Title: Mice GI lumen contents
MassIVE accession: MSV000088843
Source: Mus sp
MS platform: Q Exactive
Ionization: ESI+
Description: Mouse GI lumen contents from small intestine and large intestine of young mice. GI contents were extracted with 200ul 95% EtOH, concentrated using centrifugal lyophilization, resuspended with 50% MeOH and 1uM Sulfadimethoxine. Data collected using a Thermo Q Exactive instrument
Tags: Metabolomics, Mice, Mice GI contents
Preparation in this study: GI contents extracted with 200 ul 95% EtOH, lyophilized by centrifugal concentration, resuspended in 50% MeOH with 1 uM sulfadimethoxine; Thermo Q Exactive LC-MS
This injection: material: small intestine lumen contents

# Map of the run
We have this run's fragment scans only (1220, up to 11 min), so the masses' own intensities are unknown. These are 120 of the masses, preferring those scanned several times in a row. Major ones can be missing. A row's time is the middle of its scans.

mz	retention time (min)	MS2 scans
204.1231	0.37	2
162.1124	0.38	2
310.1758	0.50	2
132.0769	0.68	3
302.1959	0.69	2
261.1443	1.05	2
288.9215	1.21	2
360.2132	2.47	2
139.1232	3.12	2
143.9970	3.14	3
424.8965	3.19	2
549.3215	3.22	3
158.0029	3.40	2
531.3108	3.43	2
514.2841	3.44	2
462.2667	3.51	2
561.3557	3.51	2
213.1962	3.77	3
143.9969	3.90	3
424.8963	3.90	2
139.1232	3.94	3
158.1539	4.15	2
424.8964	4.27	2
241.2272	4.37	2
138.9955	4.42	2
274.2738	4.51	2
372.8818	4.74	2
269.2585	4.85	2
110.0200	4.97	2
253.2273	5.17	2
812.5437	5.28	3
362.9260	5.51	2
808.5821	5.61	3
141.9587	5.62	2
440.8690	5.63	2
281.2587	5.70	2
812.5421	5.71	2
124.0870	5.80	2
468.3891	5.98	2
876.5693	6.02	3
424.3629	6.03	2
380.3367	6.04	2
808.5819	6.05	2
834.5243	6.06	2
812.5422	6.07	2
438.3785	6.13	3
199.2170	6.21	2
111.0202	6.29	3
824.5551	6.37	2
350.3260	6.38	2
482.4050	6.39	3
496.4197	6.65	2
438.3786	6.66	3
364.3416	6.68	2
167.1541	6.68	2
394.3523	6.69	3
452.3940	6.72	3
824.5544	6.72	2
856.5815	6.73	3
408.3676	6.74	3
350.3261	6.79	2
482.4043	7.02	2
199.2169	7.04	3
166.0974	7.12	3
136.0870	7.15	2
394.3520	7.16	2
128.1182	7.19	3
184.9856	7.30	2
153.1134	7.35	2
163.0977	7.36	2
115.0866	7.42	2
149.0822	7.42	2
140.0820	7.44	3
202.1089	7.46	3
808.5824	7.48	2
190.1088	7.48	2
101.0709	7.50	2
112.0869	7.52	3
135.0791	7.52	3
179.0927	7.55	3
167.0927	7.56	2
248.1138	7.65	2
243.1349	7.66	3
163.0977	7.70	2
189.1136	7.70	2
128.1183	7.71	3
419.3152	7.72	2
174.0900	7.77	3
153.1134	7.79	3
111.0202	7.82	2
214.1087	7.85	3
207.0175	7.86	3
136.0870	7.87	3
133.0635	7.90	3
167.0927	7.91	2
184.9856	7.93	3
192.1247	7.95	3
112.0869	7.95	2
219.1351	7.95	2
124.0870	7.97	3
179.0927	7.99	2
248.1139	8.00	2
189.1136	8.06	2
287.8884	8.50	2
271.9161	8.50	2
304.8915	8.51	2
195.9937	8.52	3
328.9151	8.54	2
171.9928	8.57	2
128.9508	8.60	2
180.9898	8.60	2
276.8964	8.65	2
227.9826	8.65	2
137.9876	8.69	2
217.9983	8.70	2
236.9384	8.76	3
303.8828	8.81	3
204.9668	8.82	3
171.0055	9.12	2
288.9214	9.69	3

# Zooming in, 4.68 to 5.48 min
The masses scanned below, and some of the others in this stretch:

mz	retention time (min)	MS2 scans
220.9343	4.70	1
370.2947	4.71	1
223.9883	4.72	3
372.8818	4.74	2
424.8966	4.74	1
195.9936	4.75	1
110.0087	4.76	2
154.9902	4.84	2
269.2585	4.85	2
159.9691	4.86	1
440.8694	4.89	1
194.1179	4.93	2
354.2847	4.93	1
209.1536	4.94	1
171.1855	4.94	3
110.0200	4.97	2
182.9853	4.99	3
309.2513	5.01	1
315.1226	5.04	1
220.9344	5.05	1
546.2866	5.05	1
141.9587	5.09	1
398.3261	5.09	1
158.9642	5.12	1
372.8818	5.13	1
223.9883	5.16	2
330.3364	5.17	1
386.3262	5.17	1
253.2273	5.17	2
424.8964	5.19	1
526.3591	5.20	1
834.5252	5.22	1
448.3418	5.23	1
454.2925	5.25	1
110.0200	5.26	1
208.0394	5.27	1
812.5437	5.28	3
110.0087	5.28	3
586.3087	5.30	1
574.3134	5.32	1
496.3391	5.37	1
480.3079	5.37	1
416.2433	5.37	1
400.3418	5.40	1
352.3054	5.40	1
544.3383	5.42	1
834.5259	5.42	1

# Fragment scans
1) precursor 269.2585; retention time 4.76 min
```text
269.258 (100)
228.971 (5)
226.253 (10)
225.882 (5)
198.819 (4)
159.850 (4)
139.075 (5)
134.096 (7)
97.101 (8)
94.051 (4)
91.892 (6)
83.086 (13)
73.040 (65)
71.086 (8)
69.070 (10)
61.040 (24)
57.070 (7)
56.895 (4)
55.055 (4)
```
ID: Ion C16H33N2O+, likely [M+H]+ of C16H32N2O; structure open.
Annotated peaks:
m/z 269.258 C16H33N2O+ precursor
m/z 226.253 C15H32N+
m/z 134.096 C9H12N+
m/z 97.101 C7H13+
m/z 83.086 C6H11+
m/z 73.040 C2H5N2O+
m/z 71.086 C5H11+
m/z 69.070 C5H9+
m/z 57.070 C4H9+
m/z 55.055 C4H7+

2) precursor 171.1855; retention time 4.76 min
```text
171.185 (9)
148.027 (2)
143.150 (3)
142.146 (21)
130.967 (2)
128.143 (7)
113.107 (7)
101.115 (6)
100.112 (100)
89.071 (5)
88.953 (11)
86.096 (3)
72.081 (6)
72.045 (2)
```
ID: Ion C10H23N2+, likely [M+H]+ of C10H22N2; structure open.
Possible structures for C10H22N2 [M+H]+ (probability):
N,N,N',N'-tetraethylethene-1,2-diamine, CCN(C=CN(CC)CC)CC, p=17%
none of these, p=83%
Annotated peaks:
m/z 171.185 C10H23N2+ precursor
m/z 128.143 C8H18N+
m/z 113.107 C6H13N2+
m/z 100.112 C6H14N+
m/z 72.081 C4H10N+

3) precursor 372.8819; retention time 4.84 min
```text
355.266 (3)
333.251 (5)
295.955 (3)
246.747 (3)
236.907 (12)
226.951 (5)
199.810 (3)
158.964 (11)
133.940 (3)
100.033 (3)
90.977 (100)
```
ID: Likely inorganic or metal-containing ion.

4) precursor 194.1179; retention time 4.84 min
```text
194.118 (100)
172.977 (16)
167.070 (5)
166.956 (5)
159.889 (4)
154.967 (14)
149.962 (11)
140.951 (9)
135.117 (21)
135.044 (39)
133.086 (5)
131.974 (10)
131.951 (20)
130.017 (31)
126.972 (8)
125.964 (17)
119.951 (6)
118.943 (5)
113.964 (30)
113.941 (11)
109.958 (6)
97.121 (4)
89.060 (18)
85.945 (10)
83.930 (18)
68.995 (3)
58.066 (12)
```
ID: The ion is C11H16NO2+. This scan alone may not settle the call.

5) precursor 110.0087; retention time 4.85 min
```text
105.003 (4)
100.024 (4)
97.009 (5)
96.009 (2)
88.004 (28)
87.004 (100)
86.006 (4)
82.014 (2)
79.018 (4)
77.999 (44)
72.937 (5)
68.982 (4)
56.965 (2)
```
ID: Reads as magnesium adduct ion (MgC3H4NO2+).

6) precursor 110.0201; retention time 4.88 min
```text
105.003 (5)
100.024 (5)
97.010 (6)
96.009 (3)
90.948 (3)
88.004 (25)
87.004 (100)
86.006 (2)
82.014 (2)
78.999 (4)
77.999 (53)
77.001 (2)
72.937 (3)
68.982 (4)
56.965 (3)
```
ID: Likely inorganic or metal-containing ion.

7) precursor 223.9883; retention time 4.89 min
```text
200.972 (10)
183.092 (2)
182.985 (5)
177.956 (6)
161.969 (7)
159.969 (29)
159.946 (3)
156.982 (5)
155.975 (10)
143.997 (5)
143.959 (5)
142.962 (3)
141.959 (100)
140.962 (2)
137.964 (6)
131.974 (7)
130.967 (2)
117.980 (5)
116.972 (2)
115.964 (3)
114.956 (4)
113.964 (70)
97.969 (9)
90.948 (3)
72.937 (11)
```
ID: Likely inorganic or metal-containing ion.

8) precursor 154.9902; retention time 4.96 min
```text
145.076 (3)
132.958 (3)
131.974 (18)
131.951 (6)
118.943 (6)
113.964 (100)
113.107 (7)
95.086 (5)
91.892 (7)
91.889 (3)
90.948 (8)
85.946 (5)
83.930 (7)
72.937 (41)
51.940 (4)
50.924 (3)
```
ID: Likely inorganic or metal-containing ion.

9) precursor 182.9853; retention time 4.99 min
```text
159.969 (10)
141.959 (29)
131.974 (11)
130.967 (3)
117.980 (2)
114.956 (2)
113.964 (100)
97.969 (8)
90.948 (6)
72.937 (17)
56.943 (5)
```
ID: Likely inorganic or metal-containing ion.

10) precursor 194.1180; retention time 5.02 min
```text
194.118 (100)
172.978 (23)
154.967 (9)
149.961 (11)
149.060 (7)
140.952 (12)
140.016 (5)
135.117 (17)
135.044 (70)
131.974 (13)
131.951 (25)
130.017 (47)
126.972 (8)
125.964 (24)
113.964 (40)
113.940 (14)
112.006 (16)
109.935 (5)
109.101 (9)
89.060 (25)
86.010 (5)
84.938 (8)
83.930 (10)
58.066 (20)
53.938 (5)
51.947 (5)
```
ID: Best ion formula, uncertain: C11H16NO2+. This scan alone may not settle the call.

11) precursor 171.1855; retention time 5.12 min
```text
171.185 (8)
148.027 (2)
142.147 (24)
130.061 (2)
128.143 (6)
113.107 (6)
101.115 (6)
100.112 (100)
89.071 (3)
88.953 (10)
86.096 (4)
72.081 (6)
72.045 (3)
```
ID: Ion C10H23N2+, likely [M+H]+ of C10H22N2; structure open.
Possible structures for C10H22N2 [M+H]+ (probability):
N,N,N',N'-tetraethylethene-1,2-diamine, CCN(C=CN(CC)CC)CC, p=17%
none of these, p=83%
Annotated peaks:
m/z 171.185 C10H23N2+ precursor
m/z 128.143 C8H18N+
m/z 113.107 C6H13N2+
m/z 100.112 C6H14N+
m/z 86.096 C5H12N+
m/z 72.081 C4H10N+

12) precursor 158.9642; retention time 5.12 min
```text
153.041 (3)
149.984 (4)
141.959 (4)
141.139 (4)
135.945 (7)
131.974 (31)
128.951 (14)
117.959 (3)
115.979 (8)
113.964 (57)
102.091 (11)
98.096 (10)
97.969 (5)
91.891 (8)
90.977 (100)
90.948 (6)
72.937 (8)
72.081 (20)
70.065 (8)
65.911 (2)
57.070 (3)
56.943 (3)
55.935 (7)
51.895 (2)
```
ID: Likely salt cluster ion.

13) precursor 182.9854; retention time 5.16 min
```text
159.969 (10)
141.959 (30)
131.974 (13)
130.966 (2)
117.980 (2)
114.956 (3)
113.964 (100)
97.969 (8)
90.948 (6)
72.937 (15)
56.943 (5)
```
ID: Likely inorganic or metal-containing ion.

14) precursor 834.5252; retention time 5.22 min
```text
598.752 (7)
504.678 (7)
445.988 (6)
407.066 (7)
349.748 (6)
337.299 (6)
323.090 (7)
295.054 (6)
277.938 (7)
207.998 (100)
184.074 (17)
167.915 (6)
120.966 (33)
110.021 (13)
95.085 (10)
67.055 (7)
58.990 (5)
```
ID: Likely the lipid PS 38:4 (C44H78NO10P, [M+Na]+).
Annotated peaks:
m/z 207.998 C3H8NNaO6P+
m/z 110.021 C3H5NNaO2+
m/z 95.085 C7H11+
m/z 67.055 C5H7+

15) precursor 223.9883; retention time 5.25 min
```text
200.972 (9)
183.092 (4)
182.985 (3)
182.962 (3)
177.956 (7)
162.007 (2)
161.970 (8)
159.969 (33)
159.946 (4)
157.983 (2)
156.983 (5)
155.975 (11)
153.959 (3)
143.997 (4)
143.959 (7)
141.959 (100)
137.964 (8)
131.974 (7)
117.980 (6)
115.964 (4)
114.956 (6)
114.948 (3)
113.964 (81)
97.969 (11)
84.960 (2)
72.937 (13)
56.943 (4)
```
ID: Likely inorganic or metal-containing ion.

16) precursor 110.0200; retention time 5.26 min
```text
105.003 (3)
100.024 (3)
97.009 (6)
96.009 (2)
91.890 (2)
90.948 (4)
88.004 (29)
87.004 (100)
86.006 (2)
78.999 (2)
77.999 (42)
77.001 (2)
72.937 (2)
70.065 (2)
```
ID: Likely inorganic or metal-containing ion.

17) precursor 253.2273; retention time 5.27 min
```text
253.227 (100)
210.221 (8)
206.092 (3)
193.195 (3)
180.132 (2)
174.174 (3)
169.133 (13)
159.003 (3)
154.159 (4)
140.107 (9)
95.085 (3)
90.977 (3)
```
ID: Best ion formula, uncertain: C15H29N2O+.
Annotated peaks:
m/z 253.227 C15H29N2O+ precursor
m/z 210.221 C14H28N+
m/z 193.195 C14H25+
m/z 169.133 C9H17N2O+
m/z 154.159 C10H20N+
m/z 140.107 C8H14NO+
m/z 95.085 C7H11+

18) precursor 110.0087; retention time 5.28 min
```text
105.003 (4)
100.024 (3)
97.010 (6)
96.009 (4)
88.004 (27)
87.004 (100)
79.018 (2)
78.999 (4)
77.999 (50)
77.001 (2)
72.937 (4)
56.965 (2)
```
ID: Reads as magnesium adduct ion (MgC3H4NO2+).

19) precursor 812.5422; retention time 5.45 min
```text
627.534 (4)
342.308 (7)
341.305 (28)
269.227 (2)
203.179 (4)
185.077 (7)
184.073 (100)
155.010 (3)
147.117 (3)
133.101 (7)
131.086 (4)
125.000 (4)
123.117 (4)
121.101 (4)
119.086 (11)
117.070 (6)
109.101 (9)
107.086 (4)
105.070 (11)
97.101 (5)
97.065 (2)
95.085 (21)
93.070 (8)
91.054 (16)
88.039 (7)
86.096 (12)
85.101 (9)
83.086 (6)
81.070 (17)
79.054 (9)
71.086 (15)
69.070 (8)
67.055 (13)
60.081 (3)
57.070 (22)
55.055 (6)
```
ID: This mass peaks at the same time as that of scan 14, and the two masses fit one molecule, C44H78NO10P, as [M+Na]+ there and [M+H]+ here. [M+H]+ of PS 38:4, C44H78NO10P.
Annotated peaks:
m/z 341.305 C21H41O3+
m/z 203.179 C15H23+
m/z 184.073 C5H15NO4P+
m/z 133.101 C10H13+
m/z 119.086 C9H11+
m/z 117.070 C9H9+
m/z 109.101 C8H13+
m/z 107.086 C8H11+
m/z 105.070 C8H9+
m/z 97.101 C7H13+
m/z 95.085 C7H11+
m/z 93.070 C7H9+
m/z 91.054 C7H7+
m/z 88.039 C3H6NO2+
m/z 86.096 C5H12N+
m/z 85.101 C6H13+
m/z 83.086 C6H11+
m/z 81.070 C6H9+
m/z 79.054 C6H7+
m/z 71.086 C5H11+
m/z 69.070 C5H9+
m/z 67.055 C5H7+
m/z 57.070 C4H9+
m/z 55.055 C4H7+

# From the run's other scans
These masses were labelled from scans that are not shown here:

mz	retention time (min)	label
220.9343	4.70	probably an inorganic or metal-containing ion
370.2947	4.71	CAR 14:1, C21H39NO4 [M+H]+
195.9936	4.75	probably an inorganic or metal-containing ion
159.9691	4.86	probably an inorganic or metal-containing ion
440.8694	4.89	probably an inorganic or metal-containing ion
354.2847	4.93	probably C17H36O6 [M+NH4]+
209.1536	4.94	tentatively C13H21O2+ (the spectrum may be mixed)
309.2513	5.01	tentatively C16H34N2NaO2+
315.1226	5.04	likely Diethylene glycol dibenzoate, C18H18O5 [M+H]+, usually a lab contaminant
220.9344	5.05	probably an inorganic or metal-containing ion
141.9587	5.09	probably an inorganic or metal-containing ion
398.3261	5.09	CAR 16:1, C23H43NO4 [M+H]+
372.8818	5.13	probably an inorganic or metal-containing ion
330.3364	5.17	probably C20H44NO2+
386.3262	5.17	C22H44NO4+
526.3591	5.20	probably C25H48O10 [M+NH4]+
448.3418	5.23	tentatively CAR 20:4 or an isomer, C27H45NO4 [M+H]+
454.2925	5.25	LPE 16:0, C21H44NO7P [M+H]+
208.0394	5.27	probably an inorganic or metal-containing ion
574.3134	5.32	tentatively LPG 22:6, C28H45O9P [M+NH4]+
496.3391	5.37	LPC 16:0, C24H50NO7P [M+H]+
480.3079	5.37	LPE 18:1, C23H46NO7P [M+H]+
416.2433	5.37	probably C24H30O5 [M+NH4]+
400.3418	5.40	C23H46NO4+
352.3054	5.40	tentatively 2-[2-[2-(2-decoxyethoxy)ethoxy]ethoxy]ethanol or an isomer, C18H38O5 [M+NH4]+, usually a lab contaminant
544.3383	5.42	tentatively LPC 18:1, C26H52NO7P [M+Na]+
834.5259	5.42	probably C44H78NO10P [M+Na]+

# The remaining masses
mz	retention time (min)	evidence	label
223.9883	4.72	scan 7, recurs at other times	probably an inorganic or metal-containing ion (perhaps background, or a peak's tail)
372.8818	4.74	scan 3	probably an inorganic or metal-containing ion
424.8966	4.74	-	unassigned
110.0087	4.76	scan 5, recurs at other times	probably a magnesium adduct ion (perhaps background, or a peak's tail)
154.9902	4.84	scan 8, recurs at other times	probably an inorganic or metal-containing ion (perhaps background, or a peak's tail)
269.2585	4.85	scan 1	probably C16H32N2O [M+H]+
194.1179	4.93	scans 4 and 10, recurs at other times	probably C11H16NO2+ (perhaps background, or a peak's tail)
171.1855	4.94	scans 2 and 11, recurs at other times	probably C10H22N2 [M+H]+ (perhaps background, or a peak's tail)
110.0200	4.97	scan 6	probably an inorganic or metal-containing ion
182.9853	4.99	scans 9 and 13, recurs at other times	probably an inorganic or metal-containing ion (perhaps background, or a peak's tail)
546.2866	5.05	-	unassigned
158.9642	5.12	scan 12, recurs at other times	probably a salt cluster ion (perhaps background, or a peak's tail)
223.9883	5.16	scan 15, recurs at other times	probably an inorganic or metal-containing ion (perhaps background, or a peak's tail)
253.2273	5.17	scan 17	tentatively C15H29N2O+
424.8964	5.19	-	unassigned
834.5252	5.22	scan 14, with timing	probably [M+Na]+ of the molecule that gives 812.5437 (PS 38:4)
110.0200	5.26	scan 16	probably an inorganic or metal-containing ion
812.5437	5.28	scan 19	PS 38:4, C44H78NO10P [M+H]+
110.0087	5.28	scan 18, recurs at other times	probably a magnesium adduct ion (perhaps background, or a peak's tail)
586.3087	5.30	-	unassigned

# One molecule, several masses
- At 5.28 min, 2 masses probably come from one molecule, PS 38:4 (C44H78NO10P): 812.5437 [M+H]+ and 834.5252 [M+Na]+.